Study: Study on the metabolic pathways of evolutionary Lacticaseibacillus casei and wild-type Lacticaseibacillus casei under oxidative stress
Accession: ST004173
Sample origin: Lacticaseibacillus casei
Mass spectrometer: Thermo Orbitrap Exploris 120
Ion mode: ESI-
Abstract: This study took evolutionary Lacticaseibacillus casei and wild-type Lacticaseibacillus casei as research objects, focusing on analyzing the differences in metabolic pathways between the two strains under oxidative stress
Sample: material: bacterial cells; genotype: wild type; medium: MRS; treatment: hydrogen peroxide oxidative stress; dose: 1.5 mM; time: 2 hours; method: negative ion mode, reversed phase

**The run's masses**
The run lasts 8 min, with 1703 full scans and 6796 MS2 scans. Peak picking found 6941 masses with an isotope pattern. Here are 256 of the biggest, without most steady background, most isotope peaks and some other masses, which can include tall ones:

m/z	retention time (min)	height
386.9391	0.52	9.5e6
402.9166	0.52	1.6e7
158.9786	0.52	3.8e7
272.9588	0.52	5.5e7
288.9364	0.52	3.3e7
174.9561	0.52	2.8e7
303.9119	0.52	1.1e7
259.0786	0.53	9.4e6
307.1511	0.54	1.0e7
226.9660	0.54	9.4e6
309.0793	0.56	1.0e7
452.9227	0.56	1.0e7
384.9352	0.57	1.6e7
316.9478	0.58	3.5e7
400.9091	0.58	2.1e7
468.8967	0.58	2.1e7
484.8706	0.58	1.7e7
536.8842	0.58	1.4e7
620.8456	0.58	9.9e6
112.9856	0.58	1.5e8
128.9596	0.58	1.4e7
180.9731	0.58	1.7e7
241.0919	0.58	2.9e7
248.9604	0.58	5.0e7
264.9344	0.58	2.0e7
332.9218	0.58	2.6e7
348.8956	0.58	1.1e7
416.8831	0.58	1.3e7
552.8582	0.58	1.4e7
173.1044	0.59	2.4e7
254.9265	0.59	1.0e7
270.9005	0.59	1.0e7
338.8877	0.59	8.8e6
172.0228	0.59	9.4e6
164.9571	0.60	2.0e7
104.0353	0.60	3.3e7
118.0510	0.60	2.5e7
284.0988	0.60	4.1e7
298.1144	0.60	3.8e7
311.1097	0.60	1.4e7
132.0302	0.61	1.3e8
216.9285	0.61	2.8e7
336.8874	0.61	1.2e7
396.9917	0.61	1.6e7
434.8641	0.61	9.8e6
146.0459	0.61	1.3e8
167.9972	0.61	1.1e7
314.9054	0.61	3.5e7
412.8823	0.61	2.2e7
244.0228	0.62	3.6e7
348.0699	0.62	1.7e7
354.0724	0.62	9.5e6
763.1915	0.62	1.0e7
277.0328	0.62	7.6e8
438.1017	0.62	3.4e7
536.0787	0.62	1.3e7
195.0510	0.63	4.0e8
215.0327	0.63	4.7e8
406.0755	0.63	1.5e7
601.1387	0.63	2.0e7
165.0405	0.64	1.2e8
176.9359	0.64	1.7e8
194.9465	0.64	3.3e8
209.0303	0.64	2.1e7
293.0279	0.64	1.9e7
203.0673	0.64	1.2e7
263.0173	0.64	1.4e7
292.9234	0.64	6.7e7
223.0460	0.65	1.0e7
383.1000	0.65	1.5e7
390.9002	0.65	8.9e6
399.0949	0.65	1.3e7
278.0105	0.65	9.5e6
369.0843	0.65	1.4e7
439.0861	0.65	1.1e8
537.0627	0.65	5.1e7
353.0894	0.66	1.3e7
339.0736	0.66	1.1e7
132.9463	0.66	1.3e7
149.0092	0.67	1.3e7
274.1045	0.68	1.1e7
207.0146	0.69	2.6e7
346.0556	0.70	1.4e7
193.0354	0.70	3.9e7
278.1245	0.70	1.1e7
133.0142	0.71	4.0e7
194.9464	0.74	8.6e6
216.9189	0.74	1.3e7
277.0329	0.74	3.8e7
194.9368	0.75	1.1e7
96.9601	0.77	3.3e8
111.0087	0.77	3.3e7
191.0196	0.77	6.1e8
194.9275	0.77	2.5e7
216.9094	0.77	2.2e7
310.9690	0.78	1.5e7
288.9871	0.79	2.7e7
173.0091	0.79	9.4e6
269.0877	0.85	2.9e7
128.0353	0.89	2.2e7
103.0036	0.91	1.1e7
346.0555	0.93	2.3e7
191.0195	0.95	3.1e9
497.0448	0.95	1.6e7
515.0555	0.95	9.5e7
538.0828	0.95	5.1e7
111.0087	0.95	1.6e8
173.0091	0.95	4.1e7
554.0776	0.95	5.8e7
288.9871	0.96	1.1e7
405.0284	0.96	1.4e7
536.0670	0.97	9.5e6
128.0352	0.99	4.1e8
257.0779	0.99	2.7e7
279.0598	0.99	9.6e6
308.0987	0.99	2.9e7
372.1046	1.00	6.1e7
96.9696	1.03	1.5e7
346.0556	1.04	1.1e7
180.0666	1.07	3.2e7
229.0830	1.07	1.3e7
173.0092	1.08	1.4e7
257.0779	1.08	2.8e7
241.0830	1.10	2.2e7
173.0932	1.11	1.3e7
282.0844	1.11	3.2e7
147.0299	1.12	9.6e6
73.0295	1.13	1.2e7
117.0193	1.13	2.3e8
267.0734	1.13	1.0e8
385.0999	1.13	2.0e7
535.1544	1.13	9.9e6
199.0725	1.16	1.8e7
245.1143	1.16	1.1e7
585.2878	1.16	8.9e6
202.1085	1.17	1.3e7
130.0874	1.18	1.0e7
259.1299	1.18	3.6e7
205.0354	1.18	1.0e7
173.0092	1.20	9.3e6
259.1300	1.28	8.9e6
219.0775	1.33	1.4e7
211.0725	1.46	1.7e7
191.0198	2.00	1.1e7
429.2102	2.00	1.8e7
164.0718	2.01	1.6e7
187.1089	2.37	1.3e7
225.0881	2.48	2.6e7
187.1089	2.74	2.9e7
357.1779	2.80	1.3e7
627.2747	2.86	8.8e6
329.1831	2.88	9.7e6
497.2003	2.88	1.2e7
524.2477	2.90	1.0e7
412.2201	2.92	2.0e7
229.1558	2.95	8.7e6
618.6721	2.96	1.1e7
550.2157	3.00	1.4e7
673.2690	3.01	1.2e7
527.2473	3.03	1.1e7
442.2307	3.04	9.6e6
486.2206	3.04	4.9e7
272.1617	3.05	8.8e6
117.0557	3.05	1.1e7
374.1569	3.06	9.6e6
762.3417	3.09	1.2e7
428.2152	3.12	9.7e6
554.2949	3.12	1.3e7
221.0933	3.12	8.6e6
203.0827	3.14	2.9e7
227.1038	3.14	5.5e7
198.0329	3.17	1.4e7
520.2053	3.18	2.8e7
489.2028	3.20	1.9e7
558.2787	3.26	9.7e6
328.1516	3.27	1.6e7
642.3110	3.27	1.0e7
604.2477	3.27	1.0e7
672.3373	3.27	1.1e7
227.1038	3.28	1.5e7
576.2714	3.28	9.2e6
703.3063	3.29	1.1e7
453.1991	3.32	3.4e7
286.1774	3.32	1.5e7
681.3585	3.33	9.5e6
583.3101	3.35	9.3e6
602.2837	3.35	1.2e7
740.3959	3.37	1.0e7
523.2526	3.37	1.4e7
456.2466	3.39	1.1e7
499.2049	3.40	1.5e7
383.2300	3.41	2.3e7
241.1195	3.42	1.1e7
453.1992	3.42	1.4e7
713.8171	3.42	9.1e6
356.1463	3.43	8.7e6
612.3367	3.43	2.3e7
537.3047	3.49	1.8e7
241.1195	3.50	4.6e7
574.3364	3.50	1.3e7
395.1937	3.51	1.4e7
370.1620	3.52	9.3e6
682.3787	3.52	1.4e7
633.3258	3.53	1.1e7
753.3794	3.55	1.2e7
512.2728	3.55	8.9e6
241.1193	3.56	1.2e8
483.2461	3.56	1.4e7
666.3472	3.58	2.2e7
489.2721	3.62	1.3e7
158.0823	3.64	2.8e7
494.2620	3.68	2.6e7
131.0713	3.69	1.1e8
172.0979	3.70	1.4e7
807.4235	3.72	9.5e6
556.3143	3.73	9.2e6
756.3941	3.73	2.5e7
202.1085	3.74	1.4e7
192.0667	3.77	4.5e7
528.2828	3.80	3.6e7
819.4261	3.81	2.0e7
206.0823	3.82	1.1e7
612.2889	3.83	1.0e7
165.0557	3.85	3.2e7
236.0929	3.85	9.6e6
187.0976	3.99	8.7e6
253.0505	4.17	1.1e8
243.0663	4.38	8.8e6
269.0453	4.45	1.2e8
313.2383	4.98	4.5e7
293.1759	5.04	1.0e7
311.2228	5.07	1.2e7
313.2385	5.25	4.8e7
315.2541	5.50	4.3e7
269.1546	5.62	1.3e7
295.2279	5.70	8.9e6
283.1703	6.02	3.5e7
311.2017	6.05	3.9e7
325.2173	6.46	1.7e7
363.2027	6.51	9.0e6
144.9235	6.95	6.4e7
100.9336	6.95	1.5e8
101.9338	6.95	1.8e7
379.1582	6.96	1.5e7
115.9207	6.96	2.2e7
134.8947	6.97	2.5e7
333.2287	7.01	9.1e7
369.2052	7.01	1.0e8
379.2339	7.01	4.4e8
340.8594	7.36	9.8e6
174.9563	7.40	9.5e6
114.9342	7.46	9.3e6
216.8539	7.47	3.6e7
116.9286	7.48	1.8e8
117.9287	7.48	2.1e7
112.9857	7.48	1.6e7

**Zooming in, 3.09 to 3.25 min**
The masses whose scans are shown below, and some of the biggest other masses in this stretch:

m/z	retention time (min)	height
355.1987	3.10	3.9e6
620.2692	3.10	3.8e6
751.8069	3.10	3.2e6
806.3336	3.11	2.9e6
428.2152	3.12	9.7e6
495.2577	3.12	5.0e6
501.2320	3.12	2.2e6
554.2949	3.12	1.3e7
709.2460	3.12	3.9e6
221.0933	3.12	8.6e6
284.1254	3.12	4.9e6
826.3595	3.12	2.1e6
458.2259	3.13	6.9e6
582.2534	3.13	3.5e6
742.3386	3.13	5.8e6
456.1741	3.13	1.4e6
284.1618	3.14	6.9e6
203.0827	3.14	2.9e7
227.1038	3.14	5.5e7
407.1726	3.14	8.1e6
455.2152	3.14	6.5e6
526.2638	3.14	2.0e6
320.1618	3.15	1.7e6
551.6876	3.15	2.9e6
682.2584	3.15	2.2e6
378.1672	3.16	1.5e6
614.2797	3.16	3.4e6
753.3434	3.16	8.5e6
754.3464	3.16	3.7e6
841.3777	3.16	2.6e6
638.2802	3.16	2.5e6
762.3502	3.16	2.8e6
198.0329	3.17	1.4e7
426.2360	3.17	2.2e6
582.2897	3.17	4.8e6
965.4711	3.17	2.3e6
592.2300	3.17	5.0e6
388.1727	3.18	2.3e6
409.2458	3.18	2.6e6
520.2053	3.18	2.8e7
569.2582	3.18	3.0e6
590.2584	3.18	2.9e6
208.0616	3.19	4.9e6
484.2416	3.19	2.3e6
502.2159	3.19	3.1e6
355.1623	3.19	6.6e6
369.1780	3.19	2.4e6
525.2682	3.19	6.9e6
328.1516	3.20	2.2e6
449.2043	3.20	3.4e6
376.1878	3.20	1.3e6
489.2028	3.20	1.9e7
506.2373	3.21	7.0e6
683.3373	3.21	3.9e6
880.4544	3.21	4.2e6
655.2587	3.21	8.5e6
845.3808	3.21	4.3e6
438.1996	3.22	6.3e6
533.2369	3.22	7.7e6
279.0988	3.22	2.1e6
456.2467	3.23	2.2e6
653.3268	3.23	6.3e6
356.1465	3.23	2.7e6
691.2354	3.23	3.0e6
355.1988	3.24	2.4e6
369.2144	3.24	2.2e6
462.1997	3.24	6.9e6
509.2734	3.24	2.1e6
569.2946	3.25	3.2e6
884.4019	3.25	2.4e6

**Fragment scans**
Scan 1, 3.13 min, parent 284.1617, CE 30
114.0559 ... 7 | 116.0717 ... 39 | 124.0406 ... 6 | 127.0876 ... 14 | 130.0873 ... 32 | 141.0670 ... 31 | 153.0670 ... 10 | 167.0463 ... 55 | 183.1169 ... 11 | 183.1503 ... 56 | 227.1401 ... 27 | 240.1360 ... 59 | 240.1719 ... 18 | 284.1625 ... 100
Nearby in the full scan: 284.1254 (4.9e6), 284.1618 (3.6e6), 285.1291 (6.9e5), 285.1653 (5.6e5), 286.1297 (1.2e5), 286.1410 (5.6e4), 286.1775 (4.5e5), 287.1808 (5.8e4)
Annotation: The ion is C13H22N3O4-. May be an in-source fragment. Confidence 0.99.

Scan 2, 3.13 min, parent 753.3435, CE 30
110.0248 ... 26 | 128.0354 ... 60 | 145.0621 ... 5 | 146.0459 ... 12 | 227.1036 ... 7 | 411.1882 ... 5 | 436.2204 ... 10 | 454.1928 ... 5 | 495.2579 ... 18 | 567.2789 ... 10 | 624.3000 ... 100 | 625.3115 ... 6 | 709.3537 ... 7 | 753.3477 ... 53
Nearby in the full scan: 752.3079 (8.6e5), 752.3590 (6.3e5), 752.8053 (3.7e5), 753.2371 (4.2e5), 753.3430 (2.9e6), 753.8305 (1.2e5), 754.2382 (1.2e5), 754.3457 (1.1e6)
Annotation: Losses from the precursor: C5H7NO3 to 624.3000. Small ions: 146.0459 C5H8NO4-, 128.0354 C5H6NO3-, 110.0248 C5H4NO2-.

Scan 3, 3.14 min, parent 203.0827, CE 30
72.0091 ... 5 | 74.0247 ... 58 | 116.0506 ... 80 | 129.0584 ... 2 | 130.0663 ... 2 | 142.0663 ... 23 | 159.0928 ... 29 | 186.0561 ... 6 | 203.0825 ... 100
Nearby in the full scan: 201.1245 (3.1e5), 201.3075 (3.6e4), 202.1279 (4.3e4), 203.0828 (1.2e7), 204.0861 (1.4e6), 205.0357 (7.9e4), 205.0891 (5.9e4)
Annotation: Losses: CO2 (carbon dioxide) to 159.0928. Diagnostic: 74.0247 glycinate. [M-H]- of Tryptophan (C11H12N2O2); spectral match. NC(Cc1c[nH]c2ccccc12)C(=O)O. Class: Indoles and derivatives.

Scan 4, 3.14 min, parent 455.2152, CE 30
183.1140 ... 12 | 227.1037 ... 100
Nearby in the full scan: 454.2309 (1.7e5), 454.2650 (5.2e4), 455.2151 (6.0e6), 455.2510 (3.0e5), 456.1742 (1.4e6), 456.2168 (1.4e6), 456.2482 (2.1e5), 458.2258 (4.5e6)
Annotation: Peaks explained: 227.1037 C10H15N2O4-, 183.1140 C9H15N2O2-. Best ion formula, uncertain: C20H31N4O8-. Confidence 0.88.

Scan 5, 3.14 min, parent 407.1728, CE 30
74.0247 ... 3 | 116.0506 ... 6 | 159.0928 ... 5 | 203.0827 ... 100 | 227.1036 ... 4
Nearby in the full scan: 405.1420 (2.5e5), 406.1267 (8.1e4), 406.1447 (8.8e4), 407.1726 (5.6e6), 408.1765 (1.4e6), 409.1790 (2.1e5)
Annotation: Elutes with scan 3, and the two masses fit one molecule, C11H12N2O2, as [M-H]- there and [2M-H]- here. So this ion is probably C22H23N4O4-.

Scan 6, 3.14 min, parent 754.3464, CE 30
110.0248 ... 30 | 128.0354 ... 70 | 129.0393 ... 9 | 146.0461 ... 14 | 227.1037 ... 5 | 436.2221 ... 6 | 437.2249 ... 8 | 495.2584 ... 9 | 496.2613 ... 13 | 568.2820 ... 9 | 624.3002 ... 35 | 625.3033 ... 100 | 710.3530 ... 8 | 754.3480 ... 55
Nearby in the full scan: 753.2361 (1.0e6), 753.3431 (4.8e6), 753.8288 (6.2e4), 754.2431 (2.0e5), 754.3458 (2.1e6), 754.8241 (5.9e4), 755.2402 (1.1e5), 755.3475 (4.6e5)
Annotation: Losses from the precursor: C5H7NO3 to 625.3033. Small ions: 146.0461 C5H8NO4-, 128.0354 C5H6NO3-, 110.0248 C5H4NO2-.

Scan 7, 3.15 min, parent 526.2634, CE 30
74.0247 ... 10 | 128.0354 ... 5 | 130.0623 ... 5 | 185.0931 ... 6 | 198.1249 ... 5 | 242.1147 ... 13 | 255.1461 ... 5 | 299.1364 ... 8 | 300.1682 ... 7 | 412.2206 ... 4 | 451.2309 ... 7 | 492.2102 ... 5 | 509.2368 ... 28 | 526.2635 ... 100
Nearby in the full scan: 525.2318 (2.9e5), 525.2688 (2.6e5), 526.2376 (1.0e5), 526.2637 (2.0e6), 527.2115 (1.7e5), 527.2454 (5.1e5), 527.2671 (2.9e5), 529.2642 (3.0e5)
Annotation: Losses from the precursor: NH3 to 509.2368, C2H5NO2 to 451.2309. Assigned product ions: 509.2368 C22H33N6O8-, 242.1147 C10H16N3O4-, 74.0247 C2H4NO2-. Best ion formula, uncertain: C22H36N7O8-. Confidence 0.63.

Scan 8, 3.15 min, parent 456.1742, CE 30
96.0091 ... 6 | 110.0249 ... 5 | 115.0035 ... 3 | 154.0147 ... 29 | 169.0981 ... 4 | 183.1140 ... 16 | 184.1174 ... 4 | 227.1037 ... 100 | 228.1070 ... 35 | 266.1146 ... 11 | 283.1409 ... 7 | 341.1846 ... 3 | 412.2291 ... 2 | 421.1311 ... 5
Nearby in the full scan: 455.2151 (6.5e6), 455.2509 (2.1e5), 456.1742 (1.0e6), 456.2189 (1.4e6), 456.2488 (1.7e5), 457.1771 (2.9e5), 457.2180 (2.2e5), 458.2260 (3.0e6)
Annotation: Small ions: 154.0147 C6H4NO4-, 96.0091 C4H2NO2-. The spectrum may be mixed.

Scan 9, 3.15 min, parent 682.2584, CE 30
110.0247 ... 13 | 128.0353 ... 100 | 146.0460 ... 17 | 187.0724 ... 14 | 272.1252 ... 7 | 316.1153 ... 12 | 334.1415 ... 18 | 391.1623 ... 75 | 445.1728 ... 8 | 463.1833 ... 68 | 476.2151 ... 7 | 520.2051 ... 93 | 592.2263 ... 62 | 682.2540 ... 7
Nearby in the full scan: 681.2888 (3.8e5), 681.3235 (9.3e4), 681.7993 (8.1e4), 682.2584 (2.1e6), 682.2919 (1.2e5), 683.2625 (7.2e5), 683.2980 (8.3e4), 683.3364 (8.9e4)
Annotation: Assigned product ions: 391.1623 C18H23N4O6-, 128.0353 C5H6NO3-. Likely formula C29H41N5O14 ([M-H]-, ion C29H40N5O14-). Confidence 0.95. Likely class: Carboxylic acids and derivatives.
Candidates for C29H41N5O14 [M-H]-, with the chance of each:
- O=C(O)CCC(NC(=O)CNC(=O)C1CC(O)CN1C(=O)C(Cc1ccccc1)NC(=O)CNCC(=O)C(O)C(O)C(O)CO)C(=O)O (in silico) (0.21)
- none of these (0.79)

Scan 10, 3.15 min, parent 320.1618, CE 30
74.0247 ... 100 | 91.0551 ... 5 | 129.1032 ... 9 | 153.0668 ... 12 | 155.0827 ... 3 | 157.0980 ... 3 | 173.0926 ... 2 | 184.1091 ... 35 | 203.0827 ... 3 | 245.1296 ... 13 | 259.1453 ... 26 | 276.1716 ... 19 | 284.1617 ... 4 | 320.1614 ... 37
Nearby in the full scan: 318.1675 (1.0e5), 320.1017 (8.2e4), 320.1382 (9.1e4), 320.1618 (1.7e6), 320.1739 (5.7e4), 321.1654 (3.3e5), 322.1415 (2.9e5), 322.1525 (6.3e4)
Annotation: Losses from the precursor: CO2 to 276.1716, C2H5NO2 to 245.1296. Assigned product ions: 184.1091 C8H14N3O2-, 74.0247 C2H4NO2-. [M-H]- of C16H23N3O4; a weak lead is Phe-Val-Gly, CC(C)C(NC(=O)C(N)Cc1ccccc1)C(=O)NCC(=O)O or something close to it. Confidence 0.60.

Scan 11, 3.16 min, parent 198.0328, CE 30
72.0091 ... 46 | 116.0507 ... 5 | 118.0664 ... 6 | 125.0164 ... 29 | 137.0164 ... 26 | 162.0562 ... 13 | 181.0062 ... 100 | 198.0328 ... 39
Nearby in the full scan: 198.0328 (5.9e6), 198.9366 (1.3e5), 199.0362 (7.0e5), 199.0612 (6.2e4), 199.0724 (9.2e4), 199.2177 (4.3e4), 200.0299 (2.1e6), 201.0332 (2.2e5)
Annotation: Assigned ions: 181.0062 C9H6ClO2-, 72.0091 C2H2NO2-. The ion is C9H9ClNO2-. Confidence 1.00. Likely class: Carboxylic acids and derivatives.

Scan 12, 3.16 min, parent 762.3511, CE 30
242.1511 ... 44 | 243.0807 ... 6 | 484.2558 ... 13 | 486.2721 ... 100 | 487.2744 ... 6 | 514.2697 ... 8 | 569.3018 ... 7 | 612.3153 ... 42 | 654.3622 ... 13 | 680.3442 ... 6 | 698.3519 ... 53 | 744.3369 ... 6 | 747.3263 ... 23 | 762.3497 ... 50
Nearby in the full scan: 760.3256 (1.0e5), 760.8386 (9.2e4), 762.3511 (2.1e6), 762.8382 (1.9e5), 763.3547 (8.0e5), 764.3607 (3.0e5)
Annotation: Fragments: 698.3519 C34H48N7O9-, 680.3442 C31H50N7O8S-, 654.3622 C33H48N7O7-, 612.3153 C30H42N7O7-, 569.3018 C27H45N4O7S-, 242.1511 C11H20N3O3-. Likely formula C35H53N7O10S ([M-H]-, ion C35H52N7O10S-). Confidence 0.81.

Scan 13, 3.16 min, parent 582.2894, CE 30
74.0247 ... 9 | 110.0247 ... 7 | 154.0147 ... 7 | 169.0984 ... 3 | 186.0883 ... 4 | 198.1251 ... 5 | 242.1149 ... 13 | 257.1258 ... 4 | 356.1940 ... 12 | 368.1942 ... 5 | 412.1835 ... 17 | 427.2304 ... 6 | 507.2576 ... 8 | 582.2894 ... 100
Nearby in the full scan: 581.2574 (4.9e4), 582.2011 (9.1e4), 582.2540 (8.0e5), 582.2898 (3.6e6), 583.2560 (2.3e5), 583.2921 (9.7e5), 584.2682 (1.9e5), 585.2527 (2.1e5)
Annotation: Losses from the precursor: C2H5NO2 to 507.2576. Peaks explained: 412.1835 C17H26N5O7-, 356.1940 C15H26N5O5-, 242.1149 C10H16N3O4-, 74.0247 C2H4NO2-. Likely formula C25H41N7O9 ([M-H]-, ion C25H40N7O9-). Confidence 0.85.

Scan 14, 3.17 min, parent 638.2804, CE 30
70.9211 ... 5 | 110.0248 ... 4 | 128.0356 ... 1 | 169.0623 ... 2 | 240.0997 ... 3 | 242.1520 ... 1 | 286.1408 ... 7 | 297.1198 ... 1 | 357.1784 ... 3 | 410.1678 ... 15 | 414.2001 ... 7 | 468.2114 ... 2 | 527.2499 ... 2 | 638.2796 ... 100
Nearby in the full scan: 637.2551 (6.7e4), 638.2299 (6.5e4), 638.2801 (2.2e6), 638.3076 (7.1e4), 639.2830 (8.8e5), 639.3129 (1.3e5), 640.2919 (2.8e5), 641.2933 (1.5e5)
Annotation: Assigned product ions: 414.2001 C17H28N5O7-, 286.1408 C12H20N3O5-, 110.0248 C5H4NO2-. Likely formula C27H41N7O11 ([M-H]-, ion C27H40N7O11-). Confidence 0.79.

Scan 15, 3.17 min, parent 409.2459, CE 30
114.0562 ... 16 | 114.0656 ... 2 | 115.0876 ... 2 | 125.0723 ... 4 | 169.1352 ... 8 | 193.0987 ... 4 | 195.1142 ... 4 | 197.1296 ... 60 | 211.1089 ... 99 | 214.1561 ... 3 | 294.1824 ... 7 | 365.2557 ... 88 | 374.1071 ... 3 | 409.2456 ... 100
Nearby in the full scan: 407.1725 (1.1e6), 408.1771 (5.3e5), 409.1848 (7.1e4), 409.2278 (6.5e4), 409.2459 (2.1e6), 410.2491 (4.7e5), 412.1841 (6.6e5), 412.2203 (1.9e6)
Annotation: Assigned ions: 365.2557 C19H33N4O3-, 211.1089 C10H15N2O3-. The ion is C20H33N4O5-. Confidence 1.00. Likely class: Polypeptides.

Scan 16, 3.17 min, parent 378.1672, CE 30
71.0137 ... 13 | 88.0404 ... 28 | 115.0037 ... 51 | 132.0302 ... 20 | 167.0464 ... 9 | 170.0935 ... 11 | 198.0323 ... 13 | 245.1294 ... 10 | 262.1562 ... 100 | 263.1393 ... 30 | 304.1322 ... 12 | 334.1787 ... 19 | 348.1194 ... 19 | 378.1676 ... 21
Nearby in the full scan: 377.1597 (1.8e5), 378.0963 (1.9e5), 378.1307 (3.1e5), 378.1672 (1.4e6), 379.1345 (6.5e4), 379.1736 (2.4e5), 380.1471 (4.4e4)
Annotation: Peaks explained: 263.1393 C14H19N2O3-, 262.1562 C14H20N3O2-, 115.0037 C4H3O4-, 88.0404 C3H6NO2-. The ion is C18H24N3O6-. Confidence 1.00.

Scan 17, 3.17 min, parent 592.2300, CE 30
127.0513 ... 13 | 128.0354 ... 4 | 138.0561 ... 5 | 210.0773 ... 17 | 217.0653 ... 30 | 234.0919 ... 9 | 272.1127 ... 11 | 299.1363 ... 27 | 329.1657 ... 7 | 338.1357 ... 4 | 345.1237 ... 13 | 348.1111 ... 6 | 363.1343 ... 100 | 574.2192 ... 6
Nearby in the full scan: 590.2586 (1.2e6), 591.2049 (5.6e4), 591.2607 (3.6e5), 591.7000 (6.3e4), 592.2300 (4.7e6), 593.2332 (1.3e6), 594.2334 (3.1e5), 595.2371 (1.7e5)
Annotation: Peaks explained: 299.1363 C12H19N4O5-, 210.0773 C10H12NO4-. Likely formula C23H39N5O11S ([M-H]-, ion C23H38N5O11S-). Confidence 0.98.

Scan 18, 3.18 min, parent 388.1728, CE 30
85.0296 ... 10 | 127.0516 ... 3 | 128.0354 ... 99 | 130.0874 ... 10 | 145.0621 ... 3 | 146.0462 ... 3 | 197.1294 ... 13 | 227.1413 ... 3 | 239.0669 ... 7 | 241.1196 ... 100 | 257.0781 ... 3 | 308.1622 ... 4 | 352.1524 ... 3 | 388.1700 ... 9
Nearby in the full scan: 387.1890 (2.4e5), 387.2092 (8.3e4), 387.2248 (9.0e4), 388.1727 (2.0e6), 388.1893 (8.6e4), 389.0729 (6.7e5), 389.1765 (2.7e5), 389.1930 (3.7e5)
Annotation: Fragment formulas: 241.1196 C11H17N2O4-, 128.0354 C5H6NO3-. [M-H]- of C16H27N3O8; a weak lead is CC(C)CC(NC(=O)CCC(N)C(=O)O)C(=O)NC(CCC(=O)O)C(=O)O or something close to it. Confidence 0.52.

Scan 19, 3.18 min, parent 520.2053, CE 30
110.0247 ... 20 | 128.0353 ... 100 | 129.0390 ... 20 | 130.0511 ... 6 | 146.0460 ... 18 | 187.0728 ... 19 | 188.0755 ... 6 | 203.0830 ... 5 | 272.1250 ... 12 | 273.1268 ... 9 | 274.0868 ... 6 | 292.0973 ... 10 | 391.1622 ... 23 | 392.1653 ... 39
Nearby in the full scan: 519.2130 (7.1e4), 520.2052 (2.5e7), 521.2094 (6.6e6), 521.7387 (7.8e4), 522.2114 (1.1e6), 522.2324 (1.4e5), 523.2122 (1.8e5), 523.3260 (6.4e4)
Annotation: Fragment formulas: 391.1622 C18H23N4O6-, 128.0353 C5H6NO3-, 110.0247 C5H4NO2-. The ion is C23H30N5O9-. Confidence 0.98.

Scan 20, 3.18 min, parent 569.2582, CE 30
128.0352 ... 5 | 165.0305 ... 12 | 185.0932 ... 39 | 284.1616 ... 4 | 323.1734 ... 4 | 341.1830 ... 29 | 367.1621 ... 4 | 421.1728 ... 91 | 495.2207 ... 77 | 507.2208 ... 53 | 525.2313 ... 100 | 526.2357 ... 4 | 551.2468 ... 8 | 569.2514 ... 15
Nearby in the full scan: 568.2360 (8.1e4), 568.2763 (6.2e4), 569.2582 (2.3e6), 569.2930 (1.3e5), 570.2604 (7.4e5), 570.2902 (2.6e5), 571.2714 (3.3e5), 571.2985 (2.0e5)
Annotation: Assigned ions: 525.2313 C22H33N6O9-, 421.1728 C19H25N4O7-. Best ion formula, uncertain: C24H37N6O10-. Confidence 0.82.

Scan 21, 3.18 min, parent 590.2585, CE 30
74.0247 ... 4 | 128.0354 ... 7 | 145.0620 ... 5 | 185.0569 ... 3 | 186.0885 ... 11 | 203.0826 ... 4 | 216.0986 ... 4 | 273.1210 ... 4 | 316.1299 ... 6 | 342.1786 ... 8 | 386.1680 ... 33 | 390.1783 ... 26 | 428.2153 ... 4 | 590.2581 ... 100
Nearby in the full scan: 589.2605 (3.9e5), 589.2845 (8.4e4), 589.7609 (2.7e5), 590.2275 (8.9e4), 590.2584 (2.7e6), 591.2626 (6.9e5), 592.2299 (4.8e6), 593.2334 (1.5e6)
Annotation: Peaks explained: 390.1783 C18H24N5O5-, 386.1680 C15H24N5O7-, 342.1786 C14H24N5O5-, 186.0885 C7H12N3O3-. Likely formula C26H37N7O9 ([M-H]-, ion C26H36N7O9-). Confidence 0.94.

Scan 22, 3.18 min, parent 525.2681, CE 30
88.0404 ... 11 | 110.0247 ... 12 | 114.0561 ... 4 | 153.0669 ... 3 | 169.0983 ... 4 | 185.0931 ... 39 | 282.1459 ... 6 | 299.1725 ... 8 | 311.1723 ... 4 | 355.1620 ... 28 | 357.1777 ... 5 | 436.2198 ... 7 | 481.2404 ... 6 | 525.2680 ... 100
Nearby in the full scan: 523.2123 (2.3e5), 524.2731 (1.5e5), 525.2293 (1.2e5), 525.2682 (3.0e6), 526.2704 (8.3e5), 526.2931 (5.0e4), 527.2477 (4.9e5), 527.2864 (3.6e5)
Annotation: Likely formula C23H38N6O8 ([M-H]-, ion C23H37N6O8-). Confidence 0.98.

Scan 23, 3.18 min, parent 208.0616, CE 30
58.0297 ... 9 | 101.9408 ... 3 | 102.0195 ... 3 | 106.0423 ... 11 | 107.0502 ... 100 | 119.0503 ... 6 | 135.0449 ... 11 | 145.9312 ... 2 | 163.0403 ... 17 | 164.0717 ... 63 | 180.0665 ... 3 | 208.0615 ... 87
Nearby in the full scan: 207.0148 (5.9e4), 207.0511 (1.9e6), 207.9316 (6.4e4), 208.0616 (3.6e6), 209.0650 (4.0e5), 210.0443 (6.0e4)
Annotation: Losses from the precursor: CO2 to 164.0717, CH3NO to 163.0403. Fragment formulas: 164.0717 C9H10NO2-, 163.0403 C9H7O3-, 107.0502 C7H7O-. [M-H]- of C10H11NO4; best candidate, uncertain: N-Formyl-tyrosine, O=CNC(Cc1ccc(O)cc1)C(=O)O. Confidence 0.63. Likely class: Carboxylic acids and derivatives.
Candidates for C10H11NO4 [M-H]-, with the chance of each:
- N-Formyl-tyrosine, O=CNC(Cc1ccc(O)cc1)C(=O)O (0.63)
- formyl (2S)-2-amino-3-(4-hydroxyphenyl)propanoate, NC(Cc1ccc(O)cc1)C(=O)OC=O (0.03)
- none of these (0.34)

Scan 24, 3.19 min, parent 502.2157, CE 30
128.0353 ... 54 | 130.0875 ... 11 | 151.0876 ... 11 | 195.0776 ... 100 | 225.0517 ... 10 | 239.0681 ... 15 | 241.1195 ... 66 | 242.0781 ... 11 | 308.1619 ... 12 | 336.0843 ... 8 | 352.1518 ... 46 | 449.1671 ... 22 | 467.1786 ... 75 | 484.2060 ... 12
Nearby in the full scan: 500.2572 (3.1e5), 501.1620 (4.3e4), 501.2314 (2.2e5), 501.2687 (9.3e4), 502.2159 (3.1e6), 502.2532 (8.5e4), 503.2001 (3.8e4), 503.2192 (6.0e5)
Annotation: Fragments: 467.1786 C20H27N4O9-, 241.1195 C11H17N2O4-, 195.0776 C9H11N2O3-. Likely formula C20H33N5O10 ([M-H]-, ion C20H32N5O10-). Confidence 1.00. Likely class: Polypeptides.

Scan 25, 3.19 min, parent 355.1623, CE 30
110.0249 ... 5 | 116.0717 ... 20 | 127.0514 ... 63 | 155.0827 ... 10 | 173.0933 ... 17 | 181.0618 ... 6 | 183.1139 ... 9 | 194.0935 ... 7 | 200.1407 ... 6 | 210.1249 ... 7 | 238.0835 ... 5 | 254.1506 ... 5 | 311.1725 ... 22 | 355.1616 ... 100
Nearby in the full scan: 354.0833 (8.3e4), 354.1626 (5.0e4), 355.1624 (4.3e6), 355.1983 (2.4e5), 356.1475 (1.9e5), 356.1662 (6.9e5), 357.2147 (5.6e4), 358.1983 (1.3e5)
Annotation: Comes out with scan 22, whose fragments include this mass, so it may be a piece broken off in the ion source. Going by this scan only: Assigned ions: 311.1725 C14H23N4O4-, 173.0933 C7H13N2O3-, 127.0514 C5H7N2O2-, 116.0717 C5H10NO2-. The ion is C15H23N4O6-. May be an in-source fragment. Confidence 1.00.

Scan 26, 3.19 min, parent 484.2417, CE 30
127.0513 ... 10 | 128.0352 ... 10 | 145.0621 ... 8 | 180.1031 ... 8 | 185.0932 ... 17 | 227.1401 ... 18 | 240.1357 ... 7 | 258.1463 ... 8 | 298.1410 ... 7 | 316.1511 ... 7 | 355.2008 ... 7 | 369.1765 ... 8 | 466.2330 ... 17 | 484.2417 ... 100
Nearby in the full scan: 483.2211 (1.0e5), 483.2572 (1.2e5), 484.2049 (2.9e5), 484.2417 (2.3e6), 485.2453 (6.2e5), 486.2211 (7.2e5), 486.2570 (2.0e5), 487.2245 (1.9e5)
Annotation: Fragment formulas: 227.1401 C11H19N2O3-, 185.0932 C8H13N2O3-, 128.0352 C5H6NO3-. Likely formula C21H35N5O8 ([M-H]-, ion C21H34N5O8-). Confidence 0.99.

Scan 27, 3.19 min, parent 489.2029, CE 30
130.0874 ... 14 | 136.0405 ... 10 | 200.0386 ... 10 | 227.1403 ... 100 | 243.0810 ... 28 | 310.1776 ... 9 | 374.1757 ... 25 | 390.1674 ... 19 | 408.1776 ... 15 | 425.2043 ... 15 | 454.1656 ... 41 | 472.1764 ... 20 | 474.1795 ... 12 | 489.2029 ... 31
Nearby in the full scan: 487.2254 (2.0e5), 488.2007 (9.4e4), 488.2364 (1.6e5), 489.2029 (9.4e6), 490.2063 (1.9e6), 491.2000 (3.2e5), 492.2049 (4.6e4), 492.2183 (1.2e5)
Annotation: Likely formula C20H34N4O8S ([M-H]-, ion C20H33N4O8S-). Confidence 0.99. Likely class: Polypeptides.

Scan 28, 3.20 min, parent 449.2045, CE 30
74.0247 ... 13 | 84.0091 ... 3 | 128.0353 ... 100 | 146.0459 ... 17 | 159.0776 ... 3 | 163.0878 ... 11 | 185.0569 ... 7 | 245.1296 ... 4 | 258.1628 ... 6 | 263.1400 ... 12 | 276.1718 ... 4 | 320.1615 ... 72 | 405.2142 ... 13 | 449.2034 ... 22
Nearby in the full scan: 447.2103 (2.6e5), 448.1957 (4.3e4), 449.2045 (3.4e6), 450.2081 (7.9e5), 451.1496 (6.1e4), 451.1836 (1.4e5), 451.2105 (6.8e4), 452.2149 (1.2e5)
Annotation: Peaks explained: 405.2142 C20H29N4O5-, 320.1615 C16H22N3O4-, 263.1400 C14H19N2O3-, 146.0459 C5H8NO4-, 128.0353 C5H6NO3-, 74.0247 C2H4NO2-. The ion is C21H29N4O7-. Confidence 0.99. Likely class: Polypeptides.

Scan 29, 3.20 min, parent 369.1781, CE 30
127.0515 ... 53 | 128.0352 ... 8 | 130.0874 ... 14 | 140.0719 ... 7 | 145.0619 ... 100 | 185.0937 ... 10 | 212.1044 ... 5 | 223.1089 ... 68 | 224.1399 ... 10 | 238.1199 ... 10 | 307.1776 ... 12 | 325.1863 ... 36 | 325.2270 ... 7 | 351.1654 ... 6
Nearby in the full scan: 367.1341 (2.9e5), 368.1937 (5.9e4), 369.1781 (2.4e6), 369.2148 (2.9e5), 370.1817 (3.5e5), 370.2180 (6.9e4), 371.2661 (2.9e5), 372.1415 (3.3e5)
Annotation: Fragments: 223.1089 C11H15N2O3-, 145.0619 C5H9N2O3-, 130.0874 C6H12NO2-, 127.0515 C5H7N2O2-. The ion is C16H25N4O6-. Confidence 1.00.

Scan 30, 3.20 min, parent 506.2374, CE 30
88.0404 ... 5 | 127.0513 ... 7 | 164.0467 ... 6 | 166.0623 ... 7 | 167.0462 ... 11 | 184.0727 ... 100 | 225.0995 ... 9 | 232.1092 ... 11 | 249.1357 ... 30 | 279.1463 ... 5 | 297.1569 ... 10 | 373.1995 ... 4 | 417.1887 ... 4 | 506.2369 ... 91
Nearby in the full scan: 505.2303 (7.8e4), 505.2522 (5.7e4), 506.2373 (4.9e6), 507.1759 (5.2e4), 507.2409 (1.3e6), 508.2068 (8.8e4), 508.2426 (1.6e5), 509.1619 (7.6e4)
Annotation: Fragment formulas: 297.1569 C13H21N4O4-, 249.1357 C12H17N4O2-, 232.1092 C12H14N3O2-, 225.0995 C9H13N4O3-, 184.0727 C7H10N3O3-, 167.0462 C7H7N2O3-. Likely formula C22H33N7O7 ([M-H]-, ion C22H32N7O7-). Confidence 0.99. Likely class: Polypeptides.
Candidates for C22H33N7O7 [M-H]-, with the chance of each:
- CC(C)CC(NC(=O)CNC(=O)C1CCC(=O)N1)C(=O)NC(Cc1cnc[nH]1)C(=O)NC(C)C(=O)O (in silico) (0.12)
- CCC(C)C(NC(=O)CNC(=O)C1CCC(=O)N1)C(=O)NC(Cc1cnc[nH]1)C(=O)NC(C)C(=O)O (in silico) (0.03)
- none of these (0.85)

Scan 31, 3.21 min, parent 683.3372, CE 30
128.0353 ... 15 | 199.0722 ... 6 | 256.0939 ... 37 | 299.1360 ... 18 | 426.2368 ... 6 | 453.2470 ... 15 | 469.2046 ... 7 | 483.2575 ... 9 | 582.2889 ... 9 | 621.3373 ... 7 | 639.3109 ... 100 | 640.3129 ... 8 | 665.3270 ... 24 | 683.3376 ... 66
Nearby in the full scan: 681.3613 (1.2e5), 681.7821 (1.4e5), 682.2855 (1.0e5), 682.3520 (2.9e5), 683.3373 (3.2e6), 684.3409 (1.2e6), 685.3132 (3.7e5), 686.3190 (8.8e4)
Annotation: Losses from the precursor: H2O to 665.3270. Assigned product ions: 665.3270 C29H45N8O10-, 639.3109 C27H43N8O10-, 256.0939 C10H14N3O5-. Best ion formula, uncertain: C29H47N8O11-. Confidence 0.54.

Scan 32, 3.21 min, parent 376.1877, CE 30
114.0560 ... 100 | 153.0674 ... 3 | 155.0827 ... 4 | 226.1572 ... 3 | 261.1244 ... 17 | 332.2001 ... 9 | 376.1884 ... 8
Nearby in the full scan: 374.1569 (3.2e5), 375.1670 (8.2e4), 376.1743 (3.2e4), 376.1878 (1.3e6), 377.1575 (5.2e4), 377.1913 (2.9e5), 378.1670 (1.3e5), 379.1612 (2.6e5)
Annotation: Fragments: 261.1244 C14H17N2O3-, 155.0827 C7H11N2O2-, 114.0560 C5H8NO2-. [M-H]- of C19H27N3O5; a weak lead is Tyr-Val-Pro, CC(C)C(NC(=O)C(N)Cc1ccc(O)cc1)C(=O)N1CCCC1C(=O)O or something close to it. Confidence 0.52. Likely class: Carboxylic acids and derivatives.
Candidates for C19H27N3O5 [M-H]-, with the chance of each:
- Tyr-Val-Pro, CC(C)C(NC(=O)C(N)Cc1ccc(O)cc1)C(=O)N1CCCC1C(=O)O (0.21)
- Val-Tyr-Pro, CC(C)C(N)C(=O)NC(Cc1ccc(O)cc1)C(=O)N1CCCC1C(=O)O (0.05)
- none of these (0.74)

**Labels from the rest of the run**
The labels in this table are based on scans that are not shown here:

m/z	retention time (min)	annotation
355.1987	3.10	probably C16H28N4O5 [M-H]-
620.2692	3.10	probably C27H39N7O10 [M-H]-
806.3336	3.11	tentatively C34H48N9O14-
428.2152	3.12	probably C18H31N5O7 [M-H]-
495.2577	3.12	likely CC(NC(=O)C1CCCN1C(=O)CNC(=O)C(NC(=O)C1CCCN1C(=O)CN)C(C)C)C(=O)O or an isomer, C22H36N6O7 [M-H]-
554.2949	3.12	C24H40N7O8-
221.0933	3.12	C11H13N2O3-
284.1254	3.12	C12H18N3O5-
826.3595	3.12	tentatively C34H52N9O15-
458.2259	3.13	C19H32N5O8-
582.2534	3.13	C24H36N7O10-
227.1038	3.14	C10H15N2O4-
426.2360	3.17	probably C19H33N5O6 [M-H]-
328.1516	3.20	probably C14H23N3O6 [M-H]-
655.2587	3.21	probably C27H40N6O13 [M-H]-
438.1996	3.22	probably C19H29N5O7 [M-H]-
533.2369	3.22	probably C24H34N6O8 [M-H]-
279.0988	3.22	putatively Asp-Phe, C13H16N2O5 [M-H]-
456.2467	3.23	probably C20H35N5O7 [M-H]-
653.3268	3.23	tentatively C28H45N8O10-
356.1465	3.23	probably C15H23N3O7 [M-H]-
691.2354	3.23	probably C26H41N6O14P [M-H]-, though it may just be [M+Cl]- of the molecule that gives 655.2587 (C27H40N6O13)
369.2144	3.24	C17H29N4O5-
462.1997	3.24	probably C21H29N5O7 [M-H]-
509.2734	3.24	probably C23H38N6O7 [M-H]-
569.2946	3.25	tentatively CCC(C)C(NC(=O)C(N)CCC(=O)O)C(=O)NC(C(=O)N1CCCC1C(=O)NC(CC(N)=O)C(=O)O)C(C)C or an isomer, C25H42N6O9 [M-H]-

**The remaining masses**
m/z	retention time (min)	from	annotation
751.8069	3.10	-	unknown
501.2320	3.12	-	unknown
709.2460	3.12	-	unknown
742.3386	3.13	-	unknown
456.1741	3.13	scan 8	unknown
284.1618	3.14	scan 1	C13H22N3O4-
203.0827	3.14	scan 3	putatively Tryptophan, C11H12N2O2 [M-H]-
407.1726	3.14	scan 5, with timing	probably [2M-H]- of the molecule that gives 203.0827 (putatively Tryptophan)
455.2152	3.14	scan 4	tentatively C20H31N4O8-
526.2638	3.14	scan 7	tentatively C22H36N7O8-
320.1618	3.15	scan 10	tentatively Phe-Val-Gly or an isomer, C16H23N3O4 [M-H]-
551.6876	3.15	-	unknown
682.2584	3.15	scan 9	probably C29H41N5O14 [M-H]-
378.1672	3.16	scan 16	C18H24N3O6-
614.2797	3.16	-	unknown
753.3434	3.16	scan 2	unknown
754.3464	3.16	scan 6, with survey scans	probably an isotope peak of 753.3434
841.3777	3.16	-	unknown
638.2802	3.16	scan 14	probably C27H41N7O11 [M-H]-
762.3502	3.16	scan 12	probably C35H53N7O10S [M-H]-
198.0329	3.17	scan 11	C9H9ClNO2-
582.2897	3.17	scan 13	probably C25H41N7O9 [M-H]-
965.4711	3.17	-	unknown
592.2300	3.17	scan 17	probably C23H39N5O11S [M-H]-
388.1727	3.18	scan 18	tentatively CC(C)CC(NC(=O)CCC(N)C(=O)O)C(=O)NC(CCC(=O)O)C(=O)O or an isomer, C16H27N3O8 [M-H]-
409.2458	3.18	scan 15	C20H33N4O5-
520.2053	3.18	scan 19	C23H30N5O9-
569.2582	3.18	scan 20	tentatively C24H37N6O10-
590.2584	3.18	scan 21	probably C26H37N7O9 [M-H]-
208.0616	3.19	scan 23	tentatively N-Formyl-tyrosine, C10H11NO4 [M-H]-
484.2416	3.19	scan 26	probably C21H35N5O8 [M-H]-
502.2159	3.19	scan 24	probably C20H33N5O10 [M-H]-
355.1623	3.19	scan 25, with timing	C15H23N4O6-, probably an in-source fragment of the molecule that gives 525.2682 (C23H38N6O8)
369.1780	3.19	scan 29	C16H25N4O6-
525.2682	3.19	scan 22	probably C23H38N6O8 [M-H]-
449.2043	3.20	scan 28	C21H29N4O7-
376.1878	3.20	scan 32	tentatively Tyr-Val-Pro or an isomer, C19H27N3O5 [M-H]-
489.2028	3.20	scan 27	probably C20H34N4O8S [M-H]-
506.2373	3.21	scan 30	probably C22H33N7O7 [M-H]-
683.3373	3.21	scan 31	tentatively C29H47N8O11-
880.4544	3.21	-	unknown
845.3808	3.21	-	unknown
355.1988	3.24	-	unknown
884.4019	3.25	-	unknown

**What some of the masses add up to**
- At 3.14 min, 2 masses probably come from one molecule, putatively Tryptophan (C11H12N2O2): 203.0827 [M-H]- and 407.1726 [2M-H]-.
- At 3.19 min, 2 masses probably come from one molecule, C23H38N6O8: 525.2682 [M-H]- and 355.1623 fragment.